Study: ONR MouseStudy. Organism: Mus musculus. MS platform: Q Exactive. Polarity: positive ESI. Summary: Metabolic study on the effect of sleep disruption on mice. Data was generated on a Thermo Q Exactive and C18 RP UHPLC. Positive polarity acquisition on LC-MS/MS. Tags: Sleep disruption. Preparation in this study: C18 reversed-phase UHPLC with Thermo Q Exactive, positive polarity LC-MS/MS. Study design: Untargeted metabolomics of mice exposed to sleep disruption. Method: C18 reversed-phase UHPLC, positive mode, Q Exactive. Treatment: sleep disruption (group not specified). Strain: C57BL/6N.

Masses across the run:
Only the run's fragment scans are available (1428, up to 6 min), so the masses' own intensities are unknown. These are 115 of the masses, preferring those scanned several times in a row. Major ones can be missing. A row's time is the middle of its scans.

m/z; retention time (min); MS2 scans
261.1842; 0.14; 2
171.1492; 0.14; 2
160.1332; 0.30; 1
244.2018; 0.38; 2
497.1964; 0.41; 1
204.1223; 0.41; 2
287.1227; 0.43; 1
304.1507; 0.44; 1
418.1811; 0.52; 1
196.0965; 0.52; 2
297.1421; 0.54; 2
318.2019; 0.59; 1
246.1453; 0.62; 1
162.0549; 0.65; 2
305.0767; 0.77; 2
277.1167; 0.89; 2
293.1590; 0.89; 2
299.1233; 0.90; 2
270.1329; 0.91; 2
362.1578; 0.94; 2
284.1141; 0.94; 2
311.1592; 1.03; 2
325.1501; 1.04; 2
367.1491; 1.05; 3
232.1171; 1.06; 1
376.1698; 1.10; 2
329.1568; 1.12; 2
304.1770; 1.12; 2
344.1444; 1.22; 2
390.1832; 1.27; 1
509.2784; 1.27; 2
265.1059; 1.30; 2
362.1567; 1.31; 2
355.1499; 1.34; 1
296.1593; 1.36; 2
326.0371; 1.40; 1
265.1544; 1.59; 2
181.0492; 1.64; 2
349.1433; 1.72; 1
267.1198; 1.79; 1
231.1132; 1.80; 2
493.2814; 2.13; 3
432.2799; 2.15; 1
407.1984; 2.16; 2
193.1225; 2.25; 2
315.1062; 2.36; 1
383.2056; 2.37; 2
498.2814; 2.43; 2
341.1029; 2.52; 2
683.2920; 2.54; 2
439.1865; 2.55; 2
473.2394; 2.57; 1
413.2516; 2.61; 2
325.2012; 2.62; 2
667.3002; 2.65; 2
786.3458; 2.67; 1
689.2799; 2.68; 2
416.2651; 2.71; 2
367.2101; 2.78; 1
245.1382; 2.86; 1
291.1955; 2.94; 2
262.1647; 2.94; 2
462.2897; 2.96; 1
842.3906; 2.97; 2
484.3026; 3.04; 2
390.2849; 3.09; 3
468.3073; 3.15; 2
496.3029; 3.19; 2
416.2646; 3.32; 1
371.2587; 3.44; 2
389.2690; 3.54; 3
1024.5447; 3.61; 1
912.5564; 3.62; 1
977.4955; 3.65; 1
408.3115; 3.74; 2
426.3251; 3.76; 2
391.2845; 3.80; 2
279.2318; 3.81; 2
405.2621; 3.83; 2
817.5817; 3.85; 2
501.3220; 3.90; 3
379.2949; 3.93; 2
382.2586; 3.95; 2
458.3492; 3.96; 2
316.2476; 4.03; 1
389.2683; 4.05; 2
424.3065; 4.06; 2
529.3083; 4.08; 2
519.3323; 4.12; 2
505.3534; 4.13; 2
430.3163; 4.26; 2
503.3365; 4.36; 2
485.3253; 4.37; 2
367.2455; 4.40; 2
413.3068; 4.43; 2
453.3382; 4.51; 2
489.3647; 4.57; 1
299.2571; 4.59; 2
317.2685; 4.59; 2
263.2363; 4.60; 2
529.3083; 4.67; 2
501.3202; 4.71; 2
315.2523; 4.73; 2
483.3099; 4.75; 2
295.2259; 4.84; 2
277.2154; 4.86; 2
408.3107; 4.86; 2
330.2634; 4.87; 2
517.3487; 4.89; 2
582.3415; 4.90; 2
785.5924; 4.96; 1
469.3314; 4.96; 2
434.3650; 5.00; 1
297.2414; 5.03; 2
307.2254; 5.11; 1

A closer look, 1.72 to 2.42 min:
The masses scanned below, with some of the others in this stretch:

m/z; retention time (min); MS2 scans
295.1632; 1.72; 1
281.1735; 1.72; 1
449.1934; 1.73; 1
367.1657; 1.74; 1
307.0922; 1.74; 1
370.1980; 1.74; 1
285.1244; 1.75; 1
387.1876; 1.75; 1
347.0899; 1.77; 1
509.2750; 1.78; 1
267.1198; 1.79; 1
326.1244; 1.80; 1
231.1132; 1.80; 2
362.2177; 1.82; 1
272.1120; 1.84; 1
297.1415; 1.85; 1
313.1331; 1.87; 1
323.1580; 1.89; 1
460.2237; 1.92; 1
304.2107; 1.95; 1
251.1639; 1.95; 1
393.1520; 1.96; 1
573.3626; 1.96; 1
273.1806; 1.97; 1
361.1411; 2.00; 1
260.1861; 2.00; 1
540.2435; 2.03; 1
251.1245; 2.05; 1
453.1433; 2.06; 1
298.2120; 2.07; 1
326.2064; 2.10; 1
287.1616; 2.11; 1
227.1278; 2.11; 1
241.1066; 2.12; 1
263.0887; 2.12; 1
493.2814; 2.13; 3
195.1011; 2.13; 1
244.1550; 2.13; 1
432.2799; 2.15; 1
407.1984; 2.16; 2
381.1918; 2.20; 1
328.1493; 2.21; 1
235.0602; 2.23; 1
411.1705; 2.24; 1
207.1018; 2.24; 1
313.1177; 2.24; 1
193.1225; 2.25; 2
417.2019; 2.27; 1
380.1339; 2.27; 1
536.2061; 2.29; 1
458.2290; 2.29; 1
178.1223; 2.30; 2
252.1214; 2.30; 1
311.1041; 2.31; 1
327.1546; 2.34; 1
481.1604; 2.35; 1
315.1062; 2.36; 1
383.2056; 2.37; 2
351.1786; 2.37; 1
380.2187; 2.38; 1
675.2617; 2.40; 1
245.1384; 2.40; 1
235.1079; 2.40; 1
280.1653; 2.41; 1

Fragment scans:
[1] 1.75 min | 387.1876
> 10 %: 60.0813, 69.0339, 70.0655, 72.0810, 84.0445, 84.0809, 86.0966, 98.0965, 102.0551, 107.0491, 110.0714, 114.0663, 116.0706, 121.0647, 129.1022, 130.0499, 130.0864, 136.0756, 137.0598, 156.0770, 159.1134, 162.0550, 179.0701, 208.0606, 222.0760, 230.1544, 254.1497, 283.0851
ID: Ranked ion formulas (unconfirmed): C16H27N4O7+ 0.08. Fragments with one fitting formula: 130.0499 C5H8NO3+, 116.0706 C5H10NO2+, 102.0551 C4H8NO2+, 98.0965 C6H12N+, 86.0966 C5H12N+, 84.0809 C5H10N+, 84.0445 C4H6NO+, 72.0810 C4H10N+, 70.0655 C4H8N+, 60.0813 C3H10N+.

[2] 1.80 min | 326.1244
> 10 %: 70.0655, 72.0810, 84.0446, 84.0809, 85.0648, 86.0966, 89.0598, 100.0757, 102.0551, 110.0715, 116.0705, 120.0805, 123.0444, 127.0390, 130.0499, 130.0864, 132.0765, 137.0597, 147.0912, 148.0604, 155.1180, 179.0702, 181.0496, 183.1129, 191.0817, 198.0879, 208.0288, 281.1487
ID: Neutral losses: C8H13NO5 to 123.0444. Fragments with one fitting formula: 147.0912 C9H11N2+, 130.0499 C5H8NO3+, 120.0805 C8H10N+, 116.0705 C5H10NO2+, 102.0551 C4H8NO2+, 89.0598 C4H9O2+, 86.0966 C5H12N+, 84.0809 C5H10N+, 84.0446 C4H6NO+, 72.0810 C4H10N+, 70.0655 C4H8N+.

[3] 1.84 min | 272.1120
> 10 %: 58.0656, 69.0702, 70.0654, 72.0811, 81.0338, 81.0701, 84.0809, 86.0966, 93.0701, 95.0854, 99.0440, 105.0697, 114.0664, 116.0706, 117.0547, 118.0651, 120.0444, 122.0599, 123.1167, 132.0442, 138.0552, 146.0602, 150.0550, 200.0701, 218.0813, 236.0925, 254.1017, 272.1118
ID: Likely O=C(O)c1ccccc1NCC(O)C(O)C(O)CO (C12H17NO6, [M+H]+). Estimated probability 0.82. Class: Benzene and substituted derivatives.
Annotated peaks:
- 58.0656 C3H8N+
- 69.0702 C5H9+
- 70.0654 C4H8N+
- 72.0811 C4H10N+
- 81.0338 C5H5O+
- 81.0701 C6H9+
- 84.0809 C5H10N+
- 86.0966 C5H12N+
- 93.0701 C7H9+
- 95.0854 C7H11+
- 99.0440 C5H7O2+
- 105.0697 C8H9+
- 116.0706 C5H10NO2+
- 117.0547 C5H9O3+
- 118.0651 C8H8N+
- 120.0444 C7H6NO+
- 122.0599 C7H8NO+
- 123.1167 C9H15+
- 132.0442 C8H6NO+
- 138.0552 C7H8NO2+ from *Nc1ccccc1C(=O)O
- 146.0602 C9H8NO+
- 150.0550 C8H8NO2+ from *CNc1ccccc1C(=O)O
- 200.0701 C12H10NO2+
- 218.0813 C12H12NO3+ (loss of 3 H2O)
- 236.0925 C12H14NO4+ (loss of 2 H2O)
- 254.1017 C12H16NO5+ (loss of H2O)
- 272.1118 C12H18NO6+ (precursor)
Candidates for C12H17NO6 [M+H]+, with the chance of each:
- O=C(O)c1ccccc1NCC(O)C(O)C(O)CO: 0.82
- none of these: 0.18

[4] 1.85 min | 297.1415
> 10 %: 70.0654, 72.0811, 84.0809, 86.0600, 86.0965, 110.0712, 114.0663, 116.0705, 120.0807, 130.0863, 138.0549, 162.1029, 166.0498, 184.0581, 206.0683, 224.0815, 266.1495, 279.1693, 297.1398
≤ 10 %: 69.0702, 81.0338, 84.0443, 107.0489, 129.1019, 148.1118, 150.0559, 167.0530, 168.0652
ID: Tentative composition C12H22N2NaO5+. Another ion of the same compound would help confirm this. Estimated probability 0.66.
Annotated peaks:
- 69.0702 C5H9+
- 70.0654 C4H8N+
- 72.0811 C4H10N+
- 81.0338 C5H5O+
- 84.0443 C4H6NO+
- 84.0809 C5H10N+
- 86.0600 C4H8NO+
- 86.0965 C5H12N+
- 107.0489 C7H7O+
- 116.0705 C5H10NO2+
- 120.0807 C8H10N+
- 129.1019 C6H13N2O+
- 130.0863 C6H12NO2+
- 138.0549 C7H8NO2+
- 148.1118 C10H14N+
- 150.0559 C8H8NO2+
- 162.1029 C11H14O+•
- 168.0652 C8H10NO3+
- 184.0581 C6H11NNaO4+
- 297.1398 C12H22N2NaO5+ (precursor)

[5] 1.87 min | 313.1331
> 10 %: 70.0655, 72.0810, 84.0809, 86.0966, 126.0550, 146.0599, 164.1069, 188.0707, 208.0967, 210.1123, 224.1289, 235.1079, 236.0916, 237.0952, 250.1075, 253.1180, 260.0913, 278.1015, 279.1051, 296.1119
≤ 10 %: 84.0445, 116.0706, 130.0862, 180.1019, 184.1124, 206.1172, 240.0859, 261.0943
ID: Probably not a sample metabolite as such: calcium adduct ion, CaC15H24NO2Na+. Estimated probability 0.52.

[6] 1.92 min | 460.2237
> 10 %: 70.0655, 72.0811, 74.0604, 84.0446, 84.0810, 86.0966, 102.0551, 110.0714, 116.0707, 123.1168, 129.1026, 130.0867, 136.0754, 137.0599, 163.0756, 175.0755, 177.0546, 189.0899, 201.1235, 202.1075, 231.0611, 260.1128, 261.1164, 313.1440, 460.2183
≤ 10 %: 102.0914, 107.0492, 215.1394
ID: Tentative composition C25H31N3NaO4+. This scan alone may not settle the call. Estimated probability 0.70.
Annotated peaks:
- 70.0655 C4H8N+
- 72.0811 C4H10N+
- 74.0604 C3H8NO+
- 84.0446 C4H6NO+
- 84.0810 C5H10N+
- 86.0966 C5H12N+
- 102.0551 C4H8NO2+
- 102.0914 C5H12NO+
- 107.0492 C7H7O+
- 110.0714 C5H8N3+
- 116.0707 C5H10NO2+
- 123.1168 C9H15+
- 129.1026 C6H13N2O+
- 130.0867 C6H12NO2+
- 136.0754 C8H10NO+
- 137.0599 C8H9O2+
- 163.0756 C10H11O2+
- 175.0755 C11H11O2+
- 177.0546 C10H9O3+
- 202.1075 C9H16NO4+
- 260.1128 C12H17N2NaO3+•
- 313.1440 C19H21O4+
- 460.2183 C25H31N3NaO4+ (precursor)
Candidates for C25H31N3O4 [M+Na]+, with the chance of each:
- Dicoumaroyl Spermidine, O=C(C=Cc1ccc(O)cc1)NCCCCNCCCNC(=O)C=Cc1ccc(O)cc1: 0.09
- O=C1CC(c2ccc(O)cc2)NCCCN(C(=O)C=Cc2ccc(O)cc2)CCCCN1: 0.08
- Lunarine, O=C1CCC23C=CC(=O)NCCCCNCCCNC(=O)C=Cc4ccc(c2c4)OC3C1: 0.05
- none of these: 0.78

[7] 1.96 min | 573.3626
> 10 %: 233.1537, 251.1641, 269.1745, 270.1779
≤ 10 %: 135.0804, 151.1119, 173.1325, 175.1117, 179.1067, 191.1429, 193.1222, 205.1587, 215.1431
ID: The ion is C30H53O10+. Estimated probability 0.95.
Annotated peaks:
- 135.0804 C9H11O+
- 151.1119 C10H15O+
- 173.1325 C13H17+
- 175.1117 C12H15O+
- 179.1067 C11H15O2+
- 191.1429 C13H19O+
- 193.1222 C12H17O2+
- 205.1587 C14H21O+
- 215.1431 C15H19O+
- 233.1537 C15H21O2+
- 251.1641 C15H23O3+
- 269.1745 C15H25O4+

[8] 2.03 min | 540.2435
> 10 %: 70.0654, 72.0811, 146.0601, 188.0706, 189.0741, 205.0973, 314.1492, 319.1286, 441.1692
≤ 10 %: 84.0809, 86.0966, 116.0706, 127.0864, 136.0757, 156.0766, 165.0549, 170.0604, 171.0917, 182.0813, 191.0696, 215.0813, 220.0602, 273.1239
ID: Tentative composition C27H34N5O7+. Estimated probability 0.56.
Annotated peaks:
- 70.0654 C4H8N+
- 72.0811 C4H10N+
- 84.0809 C5H10N+
- 86.0966 C5H12N+
- 116.0706 C5H10NO2+
- 127.0864 C6H11N2O+
- 136.0757 C8H10NO+
- 146.0601 C9H8NO+
- 156.0766 C6H10N3O2+
- 165.0549 C9H9O3+
- 170.0604 C11H8NO+
- 171.0917 C11H11N2+
- 182.0813 C9H12NO3+
- 188.0706 C11H10NO2+
- 191.0696 C11H11O3+
- 205.0973 C11H13N2O2+
- 215.0813 C12H11N2O2+
- 273.1239 C15H17N2O3+
- 314.1492 C17H20N3O3+
- 319.1286 C16H19N2O5+

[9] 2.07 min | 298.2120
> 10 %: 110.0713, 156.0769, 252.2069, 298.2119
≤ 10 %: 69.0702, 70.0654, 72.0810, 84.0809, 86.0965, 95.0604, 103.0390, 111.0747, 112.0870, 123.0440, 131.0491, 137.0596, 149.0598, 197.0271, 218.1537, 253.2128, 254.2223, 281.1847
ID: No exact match. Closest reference: a known compound, CCCCCCCCC(=O)NC(Cc1c[nH]cn1)C(=O)O ([M+H]+ 296.1969), shifted by +2.0157 (+H2). Likely C15H27N3O3, observed as [M+H]+. The formula is firmer than the structure.
Annotated peaks:
- 70.0654 C4H8N+
- 72.0810 C4H10N+
- 84.0809 C5H10N+
- 86.0965 C5H12N+
- 95.0604 C5H7N2+
- 110.0713 C5H8N3+
- 112.0870 C5H10N3+
- 156.0769 C6H10N3O2+
- 252.2069 C14H26N3O+ (loss of CH2O2)
- 254.2223 C14H28N3O+ (loss of CO2)
- 298.2119 C15H28N3O3+ (precursor)

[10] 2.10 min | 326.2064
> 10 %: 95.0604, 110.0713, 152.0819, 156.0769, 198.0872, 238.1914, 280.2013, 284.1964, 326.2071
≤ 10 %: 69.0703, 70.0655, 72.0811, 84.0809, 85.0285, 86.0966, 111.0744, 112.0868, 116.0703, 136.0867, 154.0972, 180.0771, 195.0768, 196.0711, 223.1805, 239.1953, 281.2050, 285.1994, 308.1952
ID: Ion C16H28N3O4+, likely [M+H]+ of C16H27N3O4; structure open. Estimated probability 0.98. Class: Carboxylic acids and derivatives.
Annotated peaks:
- 69.0703 C5H9+
- 70.0655 C4H8N+
- 72.0811 C4H10N+
- 84.0809 C5H10N+
- 85.0285 C4H5O2+
- 86.0966 C5H12N+
- 95.0604 C5H7N2+
- 110.0713 C5H8N3+
- 112.0868 C5H10N3+
- 116.0703 C5H10NO2+
- 136.0867 C7H10N3+
- 152.0819 C7H10N3O+
- 154.0972 C7H12N3O+
- 156.0769 C6H10N3O2+
- 180.0771 C8H10N3O2+
- 195.0768 C9H11N2O3+
- 196.0711 C8H10N3O3+
- 198.0872 C8H12N3O3+
- 223.1805 C13H23N2O+
- 238.1914 C13H24N3O+ (loss of C3H4O3)
- 280.2013 C15H26N3O2+ (loss of CH2O2)
- 284.1964 C14H26N3O3+ (loss of C2H2O)
- 308.1952 C16H26N3O3+ (loss of H2O)
- 326.2071 C16H28N3O4+ (precursor)

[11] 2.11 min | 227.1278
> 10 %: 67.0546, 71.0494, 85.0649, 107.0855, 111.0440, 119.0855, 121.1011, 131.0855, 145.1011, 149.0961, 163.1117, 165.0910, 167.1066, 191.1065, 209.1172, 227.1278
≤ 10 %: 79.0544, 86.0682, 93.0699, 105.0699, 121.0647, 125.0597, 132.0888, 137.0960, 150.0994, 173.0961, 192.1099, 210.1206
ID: Level 3: C12H18O4 | [M+H]+ | 12-hydroxyjasmonic acid or isomer | O=C(O)CC1CCC(=O)C1CC=CCCO.
Annotated peaks:
- 67.0546 C5H7+
- 71.0494 C4H7O+
- 79.0544 C6H7+
- 85.0649 C5H9O+
- 93.0699 C7H9+
- 105.0699 C8H9+
- 111.0440 C6H7O2+
- 119.0855 C9H11+
- 125.0597 C7H9O2+
- 131.0855 C10H11+
- 137.0960 C9H13O+ (loss of C3H6O3)
- 145.1011 C11H13+
- 149.0961 C10H13O+ (loss of C2H6O3)
- 163.1117 C11H15O+ (loss of CH2O2 + H2O)
- 165.0910 C10H13O2+ (loss of C2H6O2)
- 167.1066 C10H15O2+ (loss of C2H4O2)
- 173.0961 C12H13O+ (loss of 3 H2O)
- 191.1065 C12H15O2+ (loss of 2 H2O)
- 209.1172 C12H17O3+ (loss of H2O)
- 227.1278 C12H19O4+ (precursor)

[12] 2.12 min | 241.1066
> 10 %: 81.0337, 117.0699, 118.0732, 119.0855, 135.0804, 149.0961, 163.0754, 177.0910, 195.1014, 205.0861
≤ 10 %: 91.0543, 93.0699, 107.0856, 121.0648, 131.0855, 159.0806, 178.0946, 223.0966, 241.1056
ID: Ion C12H17O5+, likely [M+H]+ of C12H16O5; structure open. Estimated probability 0.95.
Annotated peaks:
- 81.0337 C5H5O+
- 91.0543 C7H7+
- 93.0699 C7H9+
- 107.0856 C8H11+
- 117.0699 C9H9+
- 119.0855 C9H11+
- 121.0648 C8H9O+
- 131.0855 C10H11+
- 135.0804 C9H11O+
- 149.0961 C10H13O+ (loss of C2H4O4)
- 159.0806 C11H11O+
- 163.0754 C10H11O2+ (loss of C2H6O3)
- 177.0910 C11H13O2+ (loss of CH2O2 + H2O)
- 195.1014 C11H15O3+ (loss of CH2O2)
- 205.0861 C12H13O3+ (loss of 2 H2O)
- 223.0966 C12H15O4+ (loss of H2O)
- 241.1056 C12H17O5+ (precursor)

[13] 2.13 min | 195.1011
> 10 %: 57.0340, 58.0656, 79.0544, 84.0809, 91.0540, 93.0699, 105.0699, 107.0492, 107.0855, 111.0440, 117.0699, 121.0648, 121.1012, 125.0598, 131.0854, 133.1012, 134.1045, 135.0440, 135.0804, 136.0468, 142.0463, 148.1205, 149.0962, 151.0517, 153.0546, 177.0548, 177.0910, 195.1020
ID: Level 4: C11H15O3+.
Annotated peaks:
- 57.0340 C3H5O+
- 79.0544 C6H7+
- 91.0540 C7H7+
- 93.0699 C7H9+
- 105.0699 C8H9+ (loss of C3H6O3)
- 107.0492 C7H7O+ (loss of C4H8O2)
- 107.0855 C8H11+ (loss of C3H4O3)
- 111.0440 C6H7O2+ (loss of C5H8O)
- 117.0699 C9H9+ (loss of C2H6O3)
- 121.0648 C8H9O+ (loss of C3H6O2)
- 125.0598 C7H9O2+ (loss of C4H6O)
- 131.0854 C10H11+ (loss of CH2O2 + H2O)
- 135.0440 C8H7O2+ (loss of C3H8O)
- 135.0804 C9H11O+ (loss of C2H4O2)
- 149.0962 C10H13O+ (loss of CH2O2)
- 153.0546 C8H9O3+ (loss of C3H6)
- 177.0910 C11H13O2+ (loss of H2O)
- 195.1020 C11H15O3+ (precursor)

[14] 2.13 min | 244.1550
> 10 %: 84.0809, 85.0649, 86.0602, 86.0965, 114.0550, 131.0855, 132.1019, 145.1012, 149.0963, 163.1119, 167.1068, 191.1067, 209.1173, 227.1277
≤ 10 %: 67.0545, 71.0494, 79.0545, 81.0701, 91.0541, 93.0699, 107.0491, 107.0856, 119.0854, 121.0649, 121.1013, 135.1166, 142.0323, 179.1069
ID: Elutes with scan 11, and the two masses fit one molecule, C12H18O4, as [M+H]+ there and [M+NH4]+ here. So this ion is probably C12H22NO4+.
Annotated peaks:
- 67.0545 C5H7+
- 71.0494 C4H7O+
- 79.0545 C6H7+
- 81.0701 C6H9+
- 85.0649 C5H9O+
- 91.0541 C7H7+
- 93.0699 C7H9+
- 107.0491 C7H7O+
- 107.0856 C8H11+
- 119.0854 C9H11+
- 121.0649 C8H9O+
- 131.0855 C10H11+
- 135.1166 C10H15+
- 145.1012 C11H13+
- 149.0963 C10H13O+
- 163.1119 C11H15O+
- 167.1068 C10H15O2+ (loss of C2H7NO2)
- 179.1069 C11H15O2+
- 191.1067 C12H15O2+ (loss of 2 H2O + NH3)
- 209.1173 C12H17O3+ (loss of H2O + NH3)
- 227.1277 C12H19O4+ (loss of NH3)

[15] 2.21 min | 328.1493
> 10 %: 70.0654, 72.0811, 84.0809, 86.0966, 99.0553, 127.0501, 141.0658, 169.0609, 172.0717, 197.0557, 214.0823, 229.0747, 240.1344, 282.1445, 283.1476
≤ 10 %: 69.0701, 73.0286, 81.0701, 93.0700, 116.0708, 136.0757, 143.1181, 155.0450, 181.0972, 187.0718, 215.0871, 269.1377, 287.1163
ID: Ion C14H22N3O6+, likely [M+H]+ of C14H21N3O6; structure open. Estimated probability 0.77.
Annotated peaks:
- 69.0701 C5H9+
- 70.0654 C4H8N+
- 72.0811 C4H10N+
- 73.0286 C3H5O2+
- 81.0701 C6H9+
- 84.0809 C5H10N+
- 86.0966 C5H12N+
- 93.0700 C7H9+
- 99.0553 C4H7N2O+
- 116.0708 C5H10NO2+
- 127.0501 C5H7N2O2+
- 136.0757 C8H10NO+
- 141.0658 C6H9N2O2+
- 143.1181 C7H15N2O+
- 155.0450 C6H7N2O3+
- 169.0609 C7H9N2O3+
- 172.0717 C6H10N3O3+
- 181.0972 C9H13N2O2+
- 187.0718 C7H11N2O4+
- 197.0557 C8H9N2O4+
- 214.0823 C8H12N3O4+
- 229.0747 C13H11NO3+•
- 240.1344 C11H18N3O3+ (loss of C3H4O3)
- 282.1445 C13H20N3O4+ (loss of CH2O2)

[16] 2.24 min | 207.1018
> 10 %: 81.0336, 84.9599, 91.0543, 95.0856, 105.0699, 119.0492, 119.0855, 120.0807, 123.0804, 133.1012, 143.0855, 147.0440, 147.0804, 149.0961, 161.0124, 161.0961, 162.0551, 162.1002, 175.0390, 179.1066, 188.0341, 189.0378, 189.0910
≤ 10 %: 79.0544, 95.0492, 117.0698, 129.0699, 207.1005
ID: Neutral losses: H2O to 189.0910, CH2O2 to 161.0961, C2H4O2 to 147.0804, CH2O2 + H2O to 143.0855. Fragments with one fitting formula: 143.0855 C11H11+, 129.0699 C10H9+, 119.0855 C9H11+, 117.0698 C9H9+, 105.0699 C8H9+, 95.0856 C7H11+, 91.0543 C7H7+, 79.0544 C6H7+.

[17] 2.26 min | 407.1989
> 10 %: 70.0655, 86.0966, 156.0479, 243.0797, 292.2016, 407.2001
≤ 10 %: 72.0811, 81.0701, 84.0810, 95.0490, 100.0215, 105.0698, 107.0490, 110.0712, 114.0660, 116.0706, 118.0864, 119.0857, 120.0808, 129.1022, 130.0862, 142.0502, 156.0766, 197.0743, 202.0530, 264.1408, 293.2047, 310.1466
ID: Ranked ion formulas (unconfirmed): C21H31N2O4S+ 0.65. The first would be C21H30N2O4S as [M+H]+. If C21H31N2O4S+: peaks explained: 310.1466 C16H24NO3S+, 264.1408 C15H22NOS+, 243.0797 C10H15N2O3S+, 202.0530 C8H12NO3S+, 197.0743 C9H13N2OS+, 156.0479 C7H10NOS+, 142.0502 C6H8NO3+, 130.0862 C6H12NO2+, 129.1022 C6H13N2O+, 120.0808 C8H10N+, 119.0857 C9H11+, 118.0864 C5H12NO2+, 116.0706 C5H10NO2+, 107.0490 C7H7O+, 105.0698 C8H9+, 100.0215 C4H6NS+, 95.0490 C6H7O+, 86.0966 C5H12N+, 84.0810 C5H10N+, 81.0701 C6H9+, 72.0811 C4H10N+, 70.0655 C4H8N+.

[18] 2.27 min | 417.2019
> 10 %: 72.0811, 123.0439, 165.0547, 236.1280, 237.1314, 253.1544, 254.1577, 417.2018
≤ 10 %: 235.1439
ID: Ion C22H29N2O6+, likely [M+H]+ of C22H28N2O6; structure open. Estimated probability 0.98. Class: Phenols.
Annotated peaks:
- 72.0811 C4H10N+
- 123.0439 C7H7O2+
- 165.0547 C9H9O3+
- 235.1439 C13H19N2O2+
- 236.1280 C13H18NO3+
- 253.1544 C13H21N2O3+
- 417.2018 C22H29N2O6+ (precursor)
Candidates for C22H28N2O6 [M+H]+, with the chance of each:
- O=C(CCc1ccc(O)c(O)c1)NCCCCNC(=O)CCc1ccc(O)c(O)c1 (in silico): 0.20
- O=C(CCc1ccc(O)cc1O)NCCCCNC(=O)CCc1ccc(O)cc1O: 0.04
- none of these: 0.76

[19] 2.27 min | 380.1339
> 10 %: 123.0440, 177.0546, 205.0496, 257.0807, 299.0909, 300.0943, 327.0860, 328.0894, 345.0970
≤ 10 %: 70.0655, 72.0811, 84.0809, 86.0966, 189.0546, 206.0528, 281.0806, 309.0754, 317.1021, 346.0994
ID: Ion C18H22NO8+, likely [M+NH4]+ of C18H18O8; structure open. Estimated probability 0.97.
Annotated peaks:
- 123.0440 C7H7O2+
- 177.0546 C10H9O3+
- 189.0546 C11H9O3+
- 205.0496 C11H9O4+
- 257.0807 C15H13O4+
- 281.0806 C17H13O4+
- 299.0909 C17H15O5+
- 309.0754 C18H13O5+
- 317.1021 C17H17O6+ (loss of CH5NO2)
- 327.0860 C18H15O6+ (loss of 2 H2O + NH3)
- 345.0970 C18H17O7+ (loss of H2O + NH3)
Candidates for C18H18O8 [M+NH4]+, with the chance of each:
- 2,3-bis[(3,4-dihydroxyphenyl)methyl]butanedioic acid, O=C(O)C(Cc1ccc(O)c(O)c1)C(Cc1ccc(O)c(O)c1)C(=O)O: 0.24
- 2,2-bis[(3,4-dihydroxyphenyl)methyl]butanedioic acid, O=C(O)CC(Cc1ccc(O)c(O)c1)(Cc1ccc(O)c(O)c1)C(=O)O: 0.04
- none of these: 0.72

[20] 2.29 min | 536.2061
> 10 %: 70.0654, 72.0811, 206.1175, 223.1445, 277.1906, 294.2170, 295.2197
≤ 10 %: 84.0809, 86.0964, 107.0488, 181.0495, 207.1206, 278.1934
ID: Ion C25H34N3O8S+, likely [M+H]+ of C25H33N3O8S; structure open. Estimated probability 0.82.
Annotated peaks:
- 70.0654 C4H8N+
- 72.0811 C4H10N+
- 84.0809 C5H10N+
- 86.0964 C5H12N+
- 107.0488 C7H7O+
- 181.0495 C9H9O4+
- 206.1175 C12H16NO2+
- 223.1445 C12H19N2O2+
- 277.1906 C16H25N2O2+
- 294.2170 C16H28N3O2+

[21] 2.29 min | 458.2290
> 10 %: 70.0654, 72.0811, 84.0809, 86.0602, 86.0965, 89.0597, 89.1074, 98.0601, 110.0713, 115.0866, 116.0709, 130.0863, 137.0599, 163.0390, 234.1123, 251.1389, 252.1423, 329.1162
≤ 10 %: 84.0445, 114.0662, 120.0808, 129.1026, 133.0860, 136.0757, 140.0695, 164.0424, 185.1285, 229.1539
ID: The ion is C24H32N3O6+. Another ion of the same compound would help confirm this. Estimated probability 0.92.
Annotated peaks:
- 70.0654 C4H8N+
- 72.0811 C4H10N+
- 84.0445 C4H6NO+
- 84.0809 C5H10N+
- 86.0602 C4H8NO+
- 86.0965 C5H12N+
- 89.1074 C4H13N2+
- 98.0601 C5H8NO+
- 110.0713 C5H8N3+
- 114.0662 C4H8N3O+
- 115.0866 C5H11N2O+
- 116.0709 C5H10NO2+
- 120.0808 C8H10N+
- 129.1026 C6H13N2O+
- 130.0863 C6H12NO2+
- 136.0757 C8H10NO+
- 137.0599 C8H9O2+
- 140.0695 C7H10NO2+
- 163.0390 C9H7O3+
- 185.1285 C9H17N2O2+
- 229.1539 C11H21N2O3+
- 234.1123 C13H16NO3+
- 251.1389 C13H19N2O3+
- 329.1162 C22H17O3+

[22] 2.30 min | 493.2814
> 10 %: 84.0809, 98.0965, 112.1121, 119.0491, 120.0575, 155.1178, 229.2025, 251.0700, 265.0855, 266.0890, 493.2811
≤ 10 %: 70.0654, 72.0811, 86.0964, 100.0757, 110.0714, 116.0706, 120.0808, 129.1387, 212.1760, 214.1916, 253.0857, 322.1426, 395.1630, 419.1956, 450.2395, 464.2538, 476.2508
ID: [M+H]+ of C28H36N4O4; a weak lead is O=C1C2c3cc(ccc3OC2c2ccc(O)cc2)C2CC(O)=NCCCN1CCCCNCCCN2 or something close to it. Estimated probability 0.51.
Annotated peaks:
- 70.0654 C4H8N+
- 72.0811 C4H10N+
- 84.0809 C5H10N+
- 86.0964 C5H12N+
- 98.0965 C6H12N+
- 100.0757 C5H10NO+
- 110.0714 C5H8N3+
- 112.1121 C7H14N+
- 116.0706 C5H10NO2+
- 119.0491 C8H7O+
- 120.0575 C8H8O+•
- 120.0808 C8H10N+
- 129.1387 C7H17N2+
- 155.1178 C8H15N2O+
- 212.1760 C11H22N3O+
- 214.1916 C11H24N3O+
- 229.2025 C11H25N4O+
- 251.0700 C16H11O3+
- 253.0857 C16H13O3+
- 265.0855 C17H13O3+
- 322.1426 C20H20NO3+
- 419.1956 C25H27N2O4+ (loss of C3H10N2)
- 450.2395 C26H32N3O4+ (loss of C2H5N)
- 464.2538 C27H34N3O4+ (loss of CH3N)
- 476.2508 C28H34N3O4+ (loss of NH3)
- 493.2811 C28H37N4O4+ (precursor)
Candidates for C28H36N4O4 [M+H]+, with the chance of each:
- O=C1C2c3cc(ccc3OC2c2ccc(O)cc2)C2CC(O)=NCCCN1CCCCNCCCN2: 0.35
- O=C1CC2NCCCNCCCCN(CCCN1)C(=O)C=Cc1ccc(O)c(c1)Oc1ccc2cc1: 0.12
- O=C1CC2NCCCNCCCCN(CCCN1)C(=O)C1c3c(cccc32)OC1c1ccc(O)cc1: 0.11
- O=C1CC2NCCCCNCCCN(CCCN1)C(=O)C1c3cc2ccc3OC1c1ccc(O)cc1: 0.06
- none of these: 0.36

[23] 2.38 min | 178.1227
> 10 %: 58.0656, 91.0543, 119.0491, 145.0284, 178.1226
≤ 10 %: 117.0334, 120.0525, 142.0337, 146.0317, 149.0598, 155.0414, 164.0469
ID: Ion C11H16NO+, likely [M]+ of C11H16NO; structure open. This scan alone may not settle the call. Estimated probability 0.77.
Annotated peaks:
- 58.0656 C3H8N+
- 91.0543 C7H7+ (loss of C4H9NO)
- 119.0491 C8H7O+ (loss of C3H9N)
- 178.1226 C11H16NO+ (precursor)
Candidates for C11H16NO [M]+, with the chance of each:
- (3-formylphenyl)methyl-trimethylazanium, C[N+](C)(C)Cc1cccc(C=O)c1: 0.23
- trimethyl(phenacyl)azanium, C[N+](C)(C)CC(=O)c1ccccc1: 0.13
- (2-formylphenyl)methyl-trimethylazanium, C[N+](C)(C)Cc1ccccc1C=O: 0.08
- (4-formylphenyl)methyl-trimethylazanium, C[N+](C)(C)Cc1ccc(C=O)cc1: 0.03
- none of these: 0.53

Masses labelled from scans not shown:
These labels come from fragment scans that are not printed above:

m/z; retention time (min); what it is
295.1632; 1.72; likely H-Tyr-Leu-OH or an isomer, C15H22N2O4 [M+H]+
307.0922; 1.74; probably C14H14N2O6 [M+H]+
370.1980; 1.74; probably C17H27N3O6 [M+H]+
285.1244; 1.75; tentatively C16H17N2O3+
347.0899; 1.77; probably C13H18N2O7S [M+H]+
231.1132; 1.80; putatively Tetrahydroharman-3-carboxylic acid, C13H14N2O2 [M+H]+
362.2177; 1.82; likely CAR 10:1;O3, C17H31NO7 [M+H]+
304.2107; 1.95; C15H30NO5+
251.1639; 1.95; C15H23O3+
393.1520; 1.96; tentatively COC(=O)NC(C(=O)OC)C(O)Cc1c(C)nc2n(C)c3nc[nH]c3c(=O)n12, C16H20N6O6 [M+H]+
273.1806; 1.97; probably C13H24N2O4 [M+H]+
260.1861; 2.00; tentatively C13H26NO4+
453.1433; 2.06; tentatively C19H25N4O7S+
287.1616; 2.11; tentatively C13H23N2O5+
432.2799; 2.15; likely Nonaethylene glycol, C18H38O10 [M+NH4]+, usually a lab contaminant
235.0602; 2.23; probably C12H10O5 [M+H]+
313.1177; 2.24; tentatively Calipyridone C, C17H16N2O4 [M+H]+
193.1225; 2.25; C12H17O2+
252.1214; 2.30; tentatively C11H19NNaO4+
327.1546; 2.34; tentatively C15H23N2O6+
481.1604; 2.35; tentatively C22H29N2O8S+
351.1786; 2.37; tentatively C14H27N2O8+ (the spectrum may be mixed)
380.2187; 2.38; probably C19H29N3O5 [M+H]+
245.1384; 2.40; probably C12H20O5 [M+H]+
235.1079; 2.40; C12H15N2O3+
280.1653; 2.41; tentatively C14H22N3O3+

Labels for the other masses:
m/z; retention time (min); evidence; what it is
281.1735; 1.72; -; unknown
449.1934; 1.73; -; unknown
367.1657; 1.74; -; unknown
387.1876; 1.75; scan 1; unknown
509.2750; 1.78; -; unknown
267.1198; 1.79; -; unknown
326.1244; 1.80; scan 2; unknown
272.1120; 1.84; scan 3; likely O=C(O)c1ccccc1NCC(O)C(O)C(O)CO, C12H17NO6 [M+H]+
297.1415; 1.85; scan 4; tentatively C12H22N2NaO5+
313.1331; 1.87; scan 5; probably a calcium adduct ion
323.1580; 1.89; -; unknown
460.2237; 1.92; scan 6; tentatively C25H31N3NaO4+
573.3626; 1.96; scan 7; C30H53O10+
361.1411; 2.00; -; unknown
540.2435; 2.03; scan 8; tentatively C27H34N5O7+
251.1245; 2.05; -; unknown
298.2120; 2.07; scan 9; probably C15H27N3O3 [M+H]+
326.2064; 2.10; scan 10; probably C16H27N3O4 [M+H]+
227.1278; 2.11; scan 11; tentatively 12-hydroxyjasmonic acid or an isomer, C12H18O4 [M+H]+
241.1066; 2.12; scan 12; probably C12H16O5 [M+H]+
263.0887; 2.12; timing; probably [M+Na]+ of the molecule that gives 241.1066 (C12H16O5)
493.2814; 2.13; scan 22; tentatively O=C1C2c3cc(ccc3OC2c2ccc(O)cc2)C2CC(O)=NCCCN1CCCCNCCCN2 or an isomer, C28H36N4O4 [M+H]+
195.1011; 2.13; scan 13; C11H15O3+
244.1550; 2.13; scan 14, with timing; probably [M+NH4]+ of the molecule that gives 227.1278 (tentatively 12-hydroxyjasmonic acid or an isomer)
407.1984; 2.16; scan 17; unknown
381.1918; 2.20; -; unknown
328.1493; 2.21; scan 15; probably C14H21N3O6 [M+H]+
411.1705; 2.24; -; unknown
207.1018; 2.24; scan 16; unknown
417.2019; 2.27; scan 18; probably C22H28N2O6 [M+H]+
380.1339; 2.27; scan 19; probably C18H18O8 [M+NH4]+
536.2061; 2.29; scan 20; probably C25H33N3O8S [M+H]+
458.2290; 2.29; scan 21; probably C24H32N3O6+
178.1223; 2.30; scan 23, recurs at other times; probably C11H16NO [M]+ (perhaps background, or a peak's tail)
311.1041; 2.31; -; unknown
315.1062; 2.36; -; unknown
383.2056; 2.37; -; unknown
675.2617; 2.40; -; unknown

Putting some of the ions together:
- At 2.11 min, 2 masses probably come from one molecule, tentatively 12-hydroxyjasmonic acid or an isomer (C12H18O4): 227.1278 [M+H]+ and 244.1550 [M+NH4]+.
- At 2.12 min, 2 masses probably come from one molecule, C12H16O5: 241.1066 [M+H]+ and 263.0887 [M+Na]+.